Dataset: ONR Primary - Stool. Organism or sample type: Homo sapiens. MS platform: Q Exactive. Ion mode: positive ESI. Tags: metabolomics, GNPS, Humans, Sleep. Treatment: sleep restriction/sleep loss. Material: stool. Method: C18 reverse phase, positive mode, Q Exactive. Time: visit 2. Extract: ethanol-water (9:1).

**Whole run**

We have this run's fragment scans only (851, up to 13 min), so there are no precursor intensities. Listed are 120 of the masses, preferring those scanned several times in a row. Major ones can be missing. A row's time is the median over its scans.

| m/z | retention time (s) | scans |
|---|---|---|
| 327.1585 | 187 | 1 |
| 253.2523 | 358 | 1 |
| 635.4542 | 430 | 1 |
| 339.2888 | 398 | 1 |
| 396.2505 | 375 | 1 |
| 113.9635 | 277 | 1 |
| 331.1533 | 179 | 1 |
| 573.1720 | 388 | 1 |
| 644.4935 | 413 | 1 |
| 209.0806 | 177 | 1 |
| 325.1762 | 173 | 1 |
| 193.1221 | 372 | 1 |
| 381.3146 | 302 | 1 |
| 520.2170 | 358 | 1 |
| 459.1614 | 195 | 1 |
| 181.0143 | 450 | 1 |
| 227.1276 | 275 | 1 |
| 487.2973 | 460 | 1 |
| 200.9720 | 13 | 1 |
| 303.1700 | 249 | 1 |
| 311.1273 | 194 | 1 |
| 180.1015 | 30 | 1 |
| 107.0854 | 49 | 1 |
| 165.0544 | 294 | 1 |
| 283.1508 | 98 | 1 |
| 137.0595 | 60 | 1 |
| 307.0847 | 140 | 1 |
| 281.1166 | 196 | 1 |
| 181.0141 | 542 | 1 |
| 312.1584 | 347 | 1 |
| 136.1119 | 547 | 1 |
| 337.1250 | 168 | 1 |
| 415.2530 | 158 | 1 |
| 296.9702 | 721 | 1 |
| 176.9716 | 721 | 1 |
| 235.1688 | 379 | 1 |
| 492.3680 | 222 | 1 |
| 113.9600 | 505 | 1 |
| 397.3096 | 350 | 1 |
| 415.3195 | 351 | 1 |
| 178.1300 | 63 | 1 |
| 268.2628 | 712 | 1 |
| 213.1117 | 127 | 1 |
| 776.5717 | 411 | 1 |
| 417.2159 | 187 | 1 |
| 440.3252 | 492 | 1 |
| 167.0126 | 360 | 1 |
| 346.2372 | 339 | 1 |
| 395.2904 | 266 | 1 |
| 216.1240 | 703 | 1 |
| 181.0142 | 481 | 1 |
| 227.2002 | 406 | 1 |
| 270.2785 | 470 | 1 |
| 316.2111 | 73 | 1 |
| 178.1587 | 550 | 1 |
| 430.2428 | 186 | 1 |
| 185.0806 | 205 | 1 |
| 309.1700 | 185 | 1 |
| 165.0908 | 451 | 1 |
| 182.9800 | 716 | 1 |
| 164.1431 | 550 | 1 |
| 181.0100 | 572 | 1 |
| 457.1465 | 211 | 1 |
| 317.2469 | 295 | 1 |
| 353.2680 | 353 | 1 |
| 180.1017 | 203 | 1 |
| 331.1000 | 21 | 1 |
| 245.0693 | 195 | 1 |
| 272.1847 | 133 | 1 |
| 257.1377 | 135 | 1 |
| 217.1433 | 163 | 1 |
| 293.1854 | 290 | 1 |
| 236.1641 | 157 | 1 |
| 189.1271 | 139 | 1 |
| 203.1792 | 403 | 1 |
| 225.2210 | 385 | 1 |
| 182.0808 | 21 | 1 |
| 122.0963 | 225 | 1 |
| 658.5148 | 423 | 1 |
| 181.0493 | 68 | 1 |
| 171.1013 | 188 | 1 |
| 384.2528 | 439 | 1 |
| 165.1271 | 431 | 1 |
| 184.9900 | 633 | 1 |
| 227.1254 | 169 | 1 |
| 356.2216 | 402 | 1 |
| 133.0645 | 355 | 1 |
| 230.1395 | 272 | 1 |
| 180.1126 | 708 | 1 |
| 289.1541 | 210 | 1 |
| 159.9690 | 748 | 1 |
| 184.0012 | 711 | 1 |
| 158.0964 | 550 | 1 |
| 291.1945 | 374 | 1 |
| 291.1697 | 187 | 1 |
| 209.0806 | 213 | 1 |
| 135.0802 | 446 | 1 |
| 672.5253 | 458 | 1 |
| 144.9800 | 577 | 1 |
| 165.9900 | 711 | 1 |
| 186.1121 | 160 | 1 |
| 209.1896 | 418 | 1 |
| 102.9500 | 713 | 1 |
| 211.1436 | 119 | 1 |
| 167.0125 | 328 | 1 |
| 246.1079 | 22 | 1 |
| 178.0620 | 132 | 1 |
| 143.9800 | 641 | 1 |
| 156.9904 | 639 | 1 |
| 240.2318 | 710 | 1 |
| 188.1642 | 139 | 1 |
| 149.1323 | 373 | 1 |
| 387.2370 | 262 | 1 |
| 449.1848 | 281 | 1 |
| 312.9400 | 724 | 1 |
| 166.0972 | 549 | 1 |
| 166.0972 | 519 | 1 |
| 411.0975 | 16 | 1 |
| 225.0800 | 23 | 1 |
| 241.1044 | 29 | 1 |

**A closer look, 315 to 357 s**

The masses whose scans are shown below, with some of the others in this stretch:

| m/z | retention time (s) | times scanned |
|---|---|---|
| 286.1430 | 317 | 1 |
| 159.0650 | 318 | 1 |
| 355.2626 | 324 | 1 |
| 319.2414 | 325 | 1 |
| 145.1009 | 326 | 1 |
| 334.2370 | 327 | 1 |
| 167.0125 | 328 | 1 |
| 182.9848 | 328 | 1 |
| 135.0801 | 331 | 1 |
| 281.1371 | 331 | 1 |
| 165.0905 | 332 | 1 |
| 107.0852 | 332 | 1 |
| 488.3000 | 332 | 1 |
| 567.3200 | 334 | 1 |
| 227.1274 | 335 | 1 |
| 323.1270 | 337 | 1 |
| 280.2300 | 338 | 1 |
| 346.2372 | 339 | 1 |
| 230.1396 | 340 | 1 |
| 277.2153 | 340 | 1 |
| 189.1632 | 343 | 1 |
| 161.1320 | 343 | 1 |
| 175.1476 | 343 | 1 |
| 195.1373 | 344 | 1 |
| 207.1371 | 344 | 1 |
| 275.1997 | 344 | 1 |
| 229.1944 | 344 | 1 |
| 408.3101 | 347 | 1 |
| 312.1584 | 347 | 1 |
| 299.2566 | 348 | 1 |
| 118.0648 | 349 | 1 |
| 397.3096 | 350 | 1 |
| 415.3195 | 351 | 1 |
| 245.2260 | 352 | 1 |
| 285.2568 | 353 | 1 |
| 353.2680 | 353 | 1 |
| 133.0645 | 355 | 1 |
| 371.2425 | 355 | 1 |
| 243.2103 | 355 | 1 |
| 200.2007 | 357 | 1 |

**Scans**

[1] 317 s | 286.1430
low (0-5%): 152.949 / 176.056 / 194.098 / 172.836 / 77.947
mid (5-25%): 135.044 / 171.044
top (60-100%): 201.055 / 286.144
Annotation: Composition C17H20NO3+; not identified further.
Annotated peaks: 135.044 = C8H7O2+; 171.044 = C11H7O2+; 201.055 = C12H9O3+ (loss of C5H11N); 286.144 = C17H20NO3+ (precursor)

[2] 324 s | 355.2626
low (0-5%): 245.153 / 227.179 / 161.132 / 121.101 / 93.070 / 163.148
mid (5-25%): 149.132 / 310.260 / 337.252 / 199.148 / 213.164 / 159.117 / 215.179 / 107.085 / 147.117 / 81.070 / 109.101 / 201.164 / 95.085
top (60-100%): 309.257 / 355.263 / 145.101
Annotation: Composition C24H35O2+; not identified further. Class: Steroids and steroid derivatives.
Annotated peaks: 81.070 = C6H9+; 93.070 = C7H9+; 95.085 = C7H11+; 107.085 = C8H11+; 109.101 = C8H13+; 121.101 = C9H13+; 145.101 = C11H13+; 147.117 = C11H15+; 149.132 = C11H17+; 159.117 = C12H15+; 161.132 = C12H17+; 163.148 = C12H19+; 199.148 = C15H19+; 201.164 = C15H21+; 213.164 = C16H21+; 215.179 = C16H23+; 227.179 = C17H23+; 245.153 = C16H21O2+; 309.257 = C23H33+ (loss of CH2O2); 337.252 = C24H33O+ (loss of H2O); 355.263 = C24H35O2+ (precursor)

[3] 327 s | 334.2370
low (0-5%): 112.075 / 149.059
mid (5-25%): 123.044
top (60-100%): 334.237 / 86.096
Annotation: Likely formula C20H31NO3 ([M+H]+, ion C20H32NO3+).
Candidates for C20H31NO3 [M+H]+, with the chance of each: O=C(CCCCCCCCc1ccc(O)c(O)c1)N1CCCCC1 (in silico) 0.21; something else 0.79
Annotated peaks: 86.096 = C5H12N+; 123.044 = C7H7O2+; 334.237 = C20H32NO3+ (precursor)

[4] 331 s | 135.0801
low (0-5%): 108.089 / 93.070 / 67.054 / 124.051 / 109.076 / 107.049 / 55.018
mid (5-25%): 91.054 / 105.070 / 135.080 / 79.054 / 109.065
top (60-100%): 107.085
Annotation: Composition C9H11O+; not identified further. Class: Benzene and substituted derivatives.
Annotated peaks: 79.054 = C6H7+ (loss of C3H4O); 91.054 = C7H7+ (loss of C2H4O); 93.070 = C7H9+ (loss of C2H2O); 105.070 = C8H9+ (loss of CH2O); 107.085 = C8H11+ (loss of CO); 109.065 = C7H9O+ (loss of C2H2); 135.080 = C9H11O+ (precursor)

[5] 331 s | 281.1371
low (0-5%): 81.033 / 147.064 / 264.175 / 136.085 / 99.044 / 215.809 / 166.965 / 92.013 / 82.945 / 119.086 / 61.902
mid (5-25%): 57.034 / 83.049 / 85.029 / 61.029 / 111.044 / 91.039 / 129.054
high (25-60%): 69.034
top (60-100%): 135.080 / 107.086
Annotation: Composition C15H21O5+; not identified further.
Candidates for C15H22O6 [M+H-H2O]+, with the chance of each: Cc1ccc(C2OC(CO)C(O)C(C(O)CO)O2)cc1C 0.27; Cc1ccc(C2OCC(O)C(C(O)C(O)CO)O2)cc1C 0.09; Cc1ccc(C2OCC(O)C(C(O)C(O)CO)O2)c(C)c1 0.07; something else 0.57
Annotated peaks: 57.034 = C3H5O+; 61.029 = C2H5O2+; 69.034 = C4H5O+; 81.033 = C5H5O+; 83.049 = C5H7O+; 85.029 = C4H5O2+; 91.039 = C3H7O3+; 107.086 = C8H11+; 111.044 = C6H7O2+; 129.054 = C6H9O3+; 135.080 = C9H11O+

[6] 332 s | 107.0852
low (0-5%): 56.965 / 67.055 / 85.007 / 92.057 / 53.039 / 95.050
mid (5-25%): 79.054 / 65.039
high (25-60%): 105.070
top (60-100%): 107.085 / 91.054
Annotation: Composition C8H11+; not identified further.
Annotated peaks: 65.039 = C5H5+ (loss of C3H6); 79.054 = C6H7+ (loss of C2H4); 91.054 = C7H7+ (loss of CH4); 107.085 = C8H11+ (precursor)

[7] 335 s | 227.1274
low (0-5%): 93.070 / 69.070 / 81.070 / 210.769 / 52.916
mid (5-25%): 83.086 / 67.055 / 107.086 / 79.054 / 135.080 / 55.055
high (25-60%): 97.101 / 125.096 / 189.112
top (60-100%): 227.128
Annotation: Composition C12H19O4+; not identified further.
Annotated peaks: 55.055 = C4H7+; 67.055 = C5H7+; 69.070 = C5H9+; 79.054 = C6H7+; 81.070 = C6H9+; 83.086 = C6H11+; 93.070 = C7H9+; 97.101 = C7H13+; 107.086 = C8H11+; 125.096 = C8H13O+; 135.080 = C9H11O+ (loss of C3H8O3); 189.112 = C9H17O4+ (loss of C3H2); 227.128 = C12H19O4+ (precursor)

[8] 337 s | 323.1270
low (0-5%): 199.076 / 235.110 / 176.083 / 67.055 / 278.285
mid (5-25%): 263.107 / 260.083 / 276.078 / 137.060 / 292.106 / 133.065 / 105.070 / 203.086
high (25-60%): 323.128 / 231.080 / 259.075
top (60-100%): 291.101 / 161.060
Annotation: Composition C20H19O4+; not identified further.
Annotated peaks: 105.070 = C8H9+; 133.065 = C9H9O+; 137.060 = C8H9O2+; 161.060 = C10H9O2+; 199.076 = C13H11O2+; 203.086 = C16H11+; 231.080 = C17H11O+ (loss of C3H8O3); 259.075 = C18H11O2+; 260.083 = C18H12O2+•; 263.107 = C18H15O2+ (loss of C2H4O2); 276.078 = C18H12O3+•; 291.101 = C19H15O3+ (loss of CH4O); 323.128 = C20H19O4+ (precursor)

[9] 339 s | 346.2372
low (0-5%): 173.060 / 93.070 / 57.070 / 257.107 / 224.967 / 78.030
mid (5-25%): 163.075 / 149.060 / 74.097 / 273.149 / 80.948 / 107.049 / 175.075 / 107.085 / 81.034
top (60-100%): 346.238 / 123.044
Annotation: Composition C21H32NO3+; not identified further.
Annotated peaks: 57.070 = C4H9+; 74.097 = C4H12N+; 81.034 = C5H5O+; 93.070 = C7H9+; 107.049 = C7H7O+; 107.085 = C8H11+; 123.044 = C7H7O2+; 149.060 = C9H9O2+; 163.075 = C10H11O2+; 173.060 = C11H9O2+; 175.075 = C11H11O2+; 346.238 = C21H32NO3+ (precursor)

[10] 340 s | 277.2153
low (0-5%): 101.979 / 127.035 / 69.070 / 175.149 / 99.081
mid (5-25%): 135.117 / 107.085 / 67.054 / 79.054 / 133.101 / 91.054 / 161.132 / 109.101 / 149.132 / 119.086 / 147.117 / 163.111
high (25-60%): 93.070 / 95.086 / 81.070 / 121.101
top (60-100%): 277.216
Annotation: Composition C18H29O2+; not identified further.
Annotated peaks: 67.054 = C5H7+; 69.070 = C5H9+; 79.054 = C6H7+; 81.070 = C6H9+; 91.054 = C7H7+; 93.070 = C7H9+; 95.086 = C7H11+; 99.081 = C6H11O+; 107.085 = C8H11+; 109.101 = C8H13+; 119.086 = C9H11+; 121.101 = C9H13+; 133.101 = C10H13+; 135.117 = C10H15+; 147.117 = C11H15+; 149.132 = C11H17+; 161.132 = C12H17+; 163.111 = C11H15O+; 175.149 = C13H19+; 277.216 = C18H29O2+ (precursor)

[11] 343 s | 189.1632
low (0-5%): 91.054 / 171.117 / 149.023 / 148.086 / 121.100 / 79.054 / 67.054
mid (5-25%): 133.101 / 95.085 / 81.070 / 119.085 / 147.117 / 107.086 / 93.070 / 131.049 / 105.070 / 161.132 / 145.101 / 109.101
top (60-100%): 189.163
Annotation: Composition C14H21+; not identified further.
Annotated peaks: 67.054 = C5H7+; 79.054 = C6H7+; 81.070 = C6H9+; 91.054 = C7H7+ (loss of C7H14); 93.070 = C7H9+ (loss of C7H12); 95.085 = C7H11+ (loss of C7H10); 105.070 = C8H9+ (loss of C6H12); 107.086 = C8H11+ (loss of C6H10); 109.101 = C8H13+ (loss of C6H8); 119.085 = C9H11+ (loss of C5H10); 121.100 = C9H13+ (loss of C5H8); 133.101 = C10H13+ (loss of C4H8); 145.101 = C11H13+ (loss of C3H8); 147.117 = C11H15+ (loss of C3H6); 161.132 = C12H17+ (loss of C2H4); 189.163 = C14H21+ (precursor)

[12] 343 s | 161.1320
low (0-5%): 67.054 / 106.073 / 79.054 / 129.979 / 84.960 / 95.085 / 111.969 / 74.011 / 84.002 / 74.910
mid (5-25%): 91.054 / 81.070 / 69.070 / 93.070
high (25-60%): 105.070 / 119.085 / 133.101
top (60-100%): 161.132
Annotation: Composition C12H17+; not identified further.
Annotated peaks: 67.054 = C5H7+ (loss of C7H10); 69.070 = C5H9+ (loss of C7H8); 79.054 = C6H7+ (loss of C6H10); 81.070 = C6H9+ (loss of C6H8); 91.054 = C7H7+ (loss of C5H10); 93.070 = C7H9+ (loss of C5H8); 105.070 = C8H9+ (loss of C4H8); 119.085 = C9H11+ (loss of C3H6); 133.101 = C10H13+ (loss of C2H4); 161.132 = C12H17+ (precursor)

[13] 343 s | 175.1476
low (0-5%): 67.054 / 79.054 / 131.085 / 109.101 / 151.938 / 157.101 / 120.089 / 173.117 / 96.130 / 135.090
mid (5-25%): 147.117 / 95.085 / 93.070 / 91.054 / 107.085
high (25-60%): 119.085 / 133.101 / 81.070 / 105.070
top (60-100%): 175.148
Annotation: Composition C13H19+; not identified further.
Annotated peaks: 67.054 = C5H7+; 79.054 = C6H7+ (loss of C7H12); 81.070 = C6H9+ (loss of C7H10); 91.054 = C7H7+ (loss of C6H12); 93.070 = C7H9+ (loss of C6H10); 95.085 = C7H11+ (loss of C6H8); 105.070 = C8H9+ (loss of C5H10); 107.085 = C8H11+ (loss of C5H8); 109.101 = C8H13+ (loss of C5H6); 119.085 = C9H11+ (loss of C4H8); 131.085 = C10H11+ (loss of C3H8); 133.101 = C10H13+ (loss of C3H6); 147.117 = C11H15+ (loss of C2H4); 175.148 = C13H19+ (precursor)

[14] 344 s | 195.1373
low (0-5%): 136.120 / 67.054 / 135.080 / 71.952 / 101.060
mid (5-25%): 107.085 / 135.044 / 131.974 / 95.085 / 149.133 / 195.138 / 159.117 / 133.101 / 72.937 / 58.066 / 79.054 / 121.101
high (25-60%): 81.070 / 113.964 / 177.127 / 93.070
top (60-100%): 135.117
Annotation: Likely formula C12H18O2 ([M+H]+, ion C12H19O2+). Class: Lactones.
Annotated peaks: 67.054 = C5H7+; 79.054 = C6H7+; 81.070 = C6H9+; 93.070 = C7H9+; 95.085 = C7H11+; 101.060 = C5H9O2+ (loss of C7H10); 107.085 = C8H11+ (loss of C4H8O2); 121.101 = C9H13+ (loss of C3H6O2); 133.101 = C10H13+ (loss of C2H6O2); 135.080 = C9H11O+ (loss of C3H8O); 135.117 = C10H15+ (loss of C2H4O2); 149.133 = C11H17+ (loss of CH2O2); 159.117 = C12H15+ (loss of 2 H2O); 177.127 = C12H17O+ (loss of H2O); 195.138 = C12H19O2+ (precursor)

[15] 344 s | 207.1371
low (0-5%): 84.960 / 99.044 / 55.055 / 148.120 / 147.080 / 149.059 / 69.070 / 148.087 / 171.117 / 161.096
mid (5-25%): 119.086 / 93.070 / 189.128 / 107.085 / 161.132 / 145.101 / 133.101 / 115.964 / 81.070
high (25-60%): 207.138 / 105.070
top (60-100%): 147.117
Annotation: Composition C13H19O2+; not identified further.
Annotated peaks: 55.055 = C4H7+; 81.070 = C6H9+; 93.070 = C7H9+; 99.044 = C5H7O2+; 105.070 = C8H9+; 107.085 = C8H11+; 119.086 = C9H11+ (loss of C4H8O2); 133.101 = C10H13+ (loss of C3H6O2); 145.101 = C11H13+ (loss of C2H6O2); 147.117 = C11H15+ (loss of C2H4O2); 161.132 = C12H17+ (loss of CH2O2); 189.128 = C13H17O+ (loss of H2O); 207.138 = C13H19O2+ (precursor)

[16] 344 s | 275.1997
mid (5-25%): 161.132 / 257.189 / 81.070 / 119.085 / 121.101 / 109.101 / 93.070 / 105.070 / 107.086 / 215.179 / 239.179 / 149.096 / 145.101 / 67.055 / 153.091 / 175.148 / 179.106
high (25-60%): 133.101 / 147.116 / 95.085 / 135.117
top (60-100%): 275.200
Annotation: Composition C18H27O2+; not identified further.
Annotated peaks: 67.055 = C5H7+; 81.070 = C6H9+; 93.070 = C7H9+; 95.085 = C7H11+; 105.070 = C8H9+; 107.086 = C8H11+; 109.101 = C8H13+; 119.085 = C9H11+; 121.101 = C9H13+; 133.101 = C10H13+; 135.117 = C10H15+; 145.101 = C11H13+; 147.116 = C11H15+; 149.096 = C10H13O+; 153.091 = C9H13O2+; 161.132 = C12H17+; 175.148 = C13H19+; 179.106 = C11H15O2+ (loss of C7H12); 215.179 = C16H23+ (loss of C2H4O2); 239.179 = C18H23+ (loss of 2 H2O); 257.189 = C18H25O+ (loss of H2O); 275.200 = C18H27O2+ (precursor)

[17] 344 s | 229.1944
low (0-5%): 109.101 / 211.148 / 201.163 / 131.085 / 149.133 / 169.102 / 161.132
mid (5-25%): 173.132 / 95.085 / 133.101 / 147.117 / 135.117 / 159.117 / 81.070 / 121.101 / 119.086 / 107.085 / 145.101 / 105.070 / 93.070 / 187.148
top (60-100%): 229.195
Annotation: Composition C17H25+; not identified further.
Annotated peaks: 81.070 = C6H9+; 93.070 = C7H9+; 95.085 = C7H11+; 105.070 = C8H9+; 107.085 = C8H11+; 109.101 = C8H13+; 119.086 = C9H11+; 121.101 = C9H13+; 131.085 = C10H11+ (loss of C7H14); 133.101 = C10H13+ (loss of C7H12); 135.117 = C10H15+ (loss of C7H10); 145.101 = C11H13+ (loss of C6H12); 147.117 = C11H15+ (loss of C6H10); 149.133 = C11H17+ (loss of C6H8); 159.117 = C12H15+ (loss of C5H10); 161.132 = C12H17+ (loss of C5H8); 173.132 = C13H17+ (loss of C4H8); 187.148 = C14H19+ (loss of C3H6); 201.163 = C15H21+ (loss of C2H4); 229.195 = C17H25+ (precursor)

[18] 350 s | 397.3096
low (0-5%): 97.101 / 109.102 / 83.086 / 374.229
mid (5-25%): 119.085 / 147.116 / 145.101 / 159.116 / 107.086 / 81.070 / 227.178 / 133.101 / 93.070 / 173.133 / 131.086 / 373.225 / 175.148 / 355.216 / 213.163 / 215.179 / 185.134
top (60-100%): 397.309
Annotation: Composition C27H41O2+; not identified further.
Annotated peaks: 81.070 = C6H9+; 83.086 = C6H11+; 93.070 = C7H9+; 97.101 = C7H13+; 107.086 = C8H11+; 109.102 = C8H13+; 119.085 = C9H11+; 131.086 = C10H11+; 133.101 = C10H13+; 145.101 = C11H13+; 147.116 = C11H15+; 159.116 = C12H15+; 173.133 = C13H17+; 175.148 = C13H19+; 213.163 = C16H21+; 215.179 = C16H23+; 227.178 = C17H23+; 397.309 = C27H41O2+ (precursor)

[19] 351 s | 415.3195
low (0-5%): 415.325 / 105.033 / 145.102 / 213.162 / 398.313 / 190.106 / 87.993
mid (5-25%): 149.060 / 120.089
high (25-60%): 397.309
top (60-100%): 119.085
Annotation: Composition C27H43O3+; not identified further.
Annotated peaks: 105.033 = C7H5O+; 119.085 = C9H11+; 145.102 = C11H13+; 149.060 = C9H9O2+; 397.309 = C27H41O2+ (loss of H2O); 415.325 = C27H43O3+ (precursor)

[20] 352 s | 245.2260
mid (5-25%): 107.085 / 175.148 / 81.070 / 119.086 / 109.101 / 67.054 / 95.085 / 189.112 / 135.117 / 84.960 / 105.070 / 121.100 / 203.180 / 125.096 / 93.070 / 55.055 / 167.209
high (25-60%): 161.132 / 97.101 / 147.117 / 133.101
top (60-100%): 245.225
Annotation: Composition C18H29+; not identified further.
Candidates for C18H30O [M+H-H2O]+, with the chance of each: octadeca-7,9,12,15-tetraen-6-ol, CCC=CCC=CCC=CC=CC(O)CCCCC 0.25; octadeca-3,6,10,12-tetraen-9-ol, CCC=CCC=CCC(O)C=CC=CCCCCC 0.06; octadeca-4,6,9,12-tetraen-3-ol, CCCCCC=CCC=CCC=CC=CC(O)CC 0.04; something else 0.65
Annotated peaks: 55.055 = C4H7+; 67.054 = C5H7+; 81.070 = C6H9+; 93.070 = C7H9+; 95.085 = C7H11+; 97.101 = C7H13+; 105.070 = C8H9+; 107.085 = C8H11+; 109.101 = C8H13+; 119.086 = C9H11+; 121.100 = C9H13+; 133.101 = C10H13+; 135.117 = C10H15+; 147.117 = C11H15+ (loss of C7H14); 161.132 = C12H17+ (loss of C6H12); 175.148 = C13H19+ (loss of C5H10); 203.180 = C15H23+ (loss of C3H6); 245.225 = C18H29+ (precursor)

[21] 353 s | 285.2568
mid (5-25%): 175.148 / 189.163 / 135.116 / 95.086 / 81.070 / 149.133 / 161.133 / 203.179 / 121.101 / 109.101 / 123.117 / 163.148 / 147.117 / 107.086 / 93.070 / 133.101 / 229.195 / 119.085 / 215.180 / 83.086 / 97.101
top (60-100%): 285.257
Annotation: Composition C21H33+; not identified further. Class: Steroids and steroid derivatives.
Candidates, with the chance of each: pregnanediol, CC(O)C1CCC2C3CCC4CC(O)CCC4(C)C3CCC12C as [M+H-2H2O]+ 0.46; 5alpha-pregnene-3beta-ol, C=CC1CCC2C3CCC4CC(O)CCC4(C)C3CCC12C as [M+H-H2O]+ 0.04; something else 0.50
Annotated peaks: 81.070 = C6H9+; 83.086 = C6H11+; 93.070 = C7H9+; 95.086 = C7H11+; 97.101 = C7H13+; 107.086 = C8H11+; 109.101 = C8H13+; 119.085 = C9H11+; 121.101 = C9H13+; 123.117 = C9H15+; 133.101 = C10H13+; 135.116 = C10H15+; 147.117 = C11H15+; 149.133 = C11H17+; 161.133 = C12H17+; 163.148 = C12H19+; 175.148 = C13H19+; 189.163 = C14H21+ (loss of C7H12); 203.179 = C15H23+ (loss of C6H10); 215.180 = C16H23+ (loss of C5H10); 229.195 = C17H25+ (loss of C4H8); 285.257 = C21H33+ (precursor)

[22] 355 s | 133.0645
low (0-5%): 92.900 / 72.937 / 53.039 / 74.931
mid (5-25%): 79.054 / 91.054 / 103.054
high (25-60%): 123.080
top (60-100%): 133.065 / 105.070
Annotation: Composition C9H9O+; not identified further. Class: Benzene and substituted derivatives.
Annotated peaks: 79.054 = C6H7+ (loss of C3H2O); 91.054 = C7H7+ (loss of C2H2O); 103.054 = C8H7+ (loss of CH2O); 105.070 = C8H9+ (loss of CO); 133.065 = C9H9O+ (precursor)

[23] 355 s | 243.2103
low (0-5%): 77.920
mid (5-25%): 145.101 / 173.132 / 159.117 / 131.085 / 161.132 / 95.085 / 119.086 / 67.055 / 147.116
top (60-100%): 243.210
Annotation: Composition C18H27+; not identified further.
Annotated peaks: 67.055 = C5H7+; 95.085 = C7H11+; 119.086 = C9H11+; 131.085 = C10H11+; 145.101 = C11H13+ (loss of C7H14); 147.116 = C11H15+ (loss of C7H12); 159.117 = C12H15+ (loss of C6H12); 161.132 = C12H17+ (loss of C6H10); 173.132 = C13H17+ (loss of C5H10); 243.210 = C18H27+ (precursor)

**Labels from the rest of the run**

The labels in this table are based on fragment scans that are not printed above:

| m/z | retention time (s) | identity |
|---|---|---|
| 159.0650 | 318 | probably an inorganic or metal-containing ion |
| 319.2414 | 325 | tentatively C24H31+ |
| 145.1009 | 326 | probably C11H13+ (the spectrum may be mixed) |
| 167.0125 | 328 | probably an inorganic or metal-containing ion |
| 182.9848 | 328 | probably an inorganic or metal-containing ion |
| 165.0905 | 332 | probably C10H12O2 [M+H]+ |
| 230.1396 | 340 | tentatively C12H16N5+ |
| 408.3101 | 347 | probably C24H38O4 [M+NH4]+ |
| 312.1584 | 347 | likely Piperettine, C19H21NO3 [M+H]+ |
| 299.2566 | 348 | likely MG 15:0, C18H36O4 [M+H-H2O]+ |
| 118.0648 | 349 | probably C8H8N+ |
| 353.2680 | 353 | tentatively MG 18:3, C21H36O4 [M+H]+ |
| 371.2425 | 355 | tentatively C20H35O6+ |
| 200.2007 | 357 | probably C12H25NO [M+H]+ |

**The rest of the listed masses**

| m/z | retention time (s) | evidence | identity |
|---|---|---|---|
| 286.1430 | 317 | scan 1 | C17H20NO3+ |
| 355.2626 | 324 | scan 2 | C24H35O2+ |
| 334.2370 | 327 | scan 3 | probably C20H31NO3 [M+H]+ |
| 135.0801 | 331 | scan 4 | C9H11O+ |
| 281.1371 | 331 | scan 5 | C15H21O5+ |
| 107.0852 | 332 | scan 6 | C8H11+ |
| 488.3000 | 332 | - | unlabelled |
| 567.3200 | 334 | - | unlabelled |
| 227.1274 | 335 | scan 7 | C12H19O4+ |
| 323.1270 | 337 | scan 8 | C20H19O4+ |
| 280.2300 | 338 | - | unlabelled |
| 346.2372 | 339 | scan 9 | C21H32NO3+ |
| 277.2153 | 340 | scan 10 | C18H29O2+ |
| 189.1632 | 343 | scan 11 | C14H21+ |
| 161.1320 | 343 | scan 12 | C12H17+ |
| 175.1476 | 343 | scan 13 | C13H19+ |
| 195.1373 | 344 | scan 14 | probably C12H18O2 [M+H]+ |
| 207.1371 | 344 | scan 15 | C13H19O2+ |
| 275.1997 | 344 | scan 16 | C18H27O2+ |
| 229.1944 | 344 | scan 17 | C17H25+ |
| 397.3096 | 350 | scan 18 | C27H41O2+ |
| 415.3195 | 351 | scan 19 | C27H43O3+ |
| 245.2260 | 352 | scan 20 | C18H29+ |
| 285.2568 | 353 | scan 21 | C21H33+ |
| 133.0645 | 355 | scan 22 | C9H9O+ |
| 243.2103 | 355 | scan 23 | C18H27+ |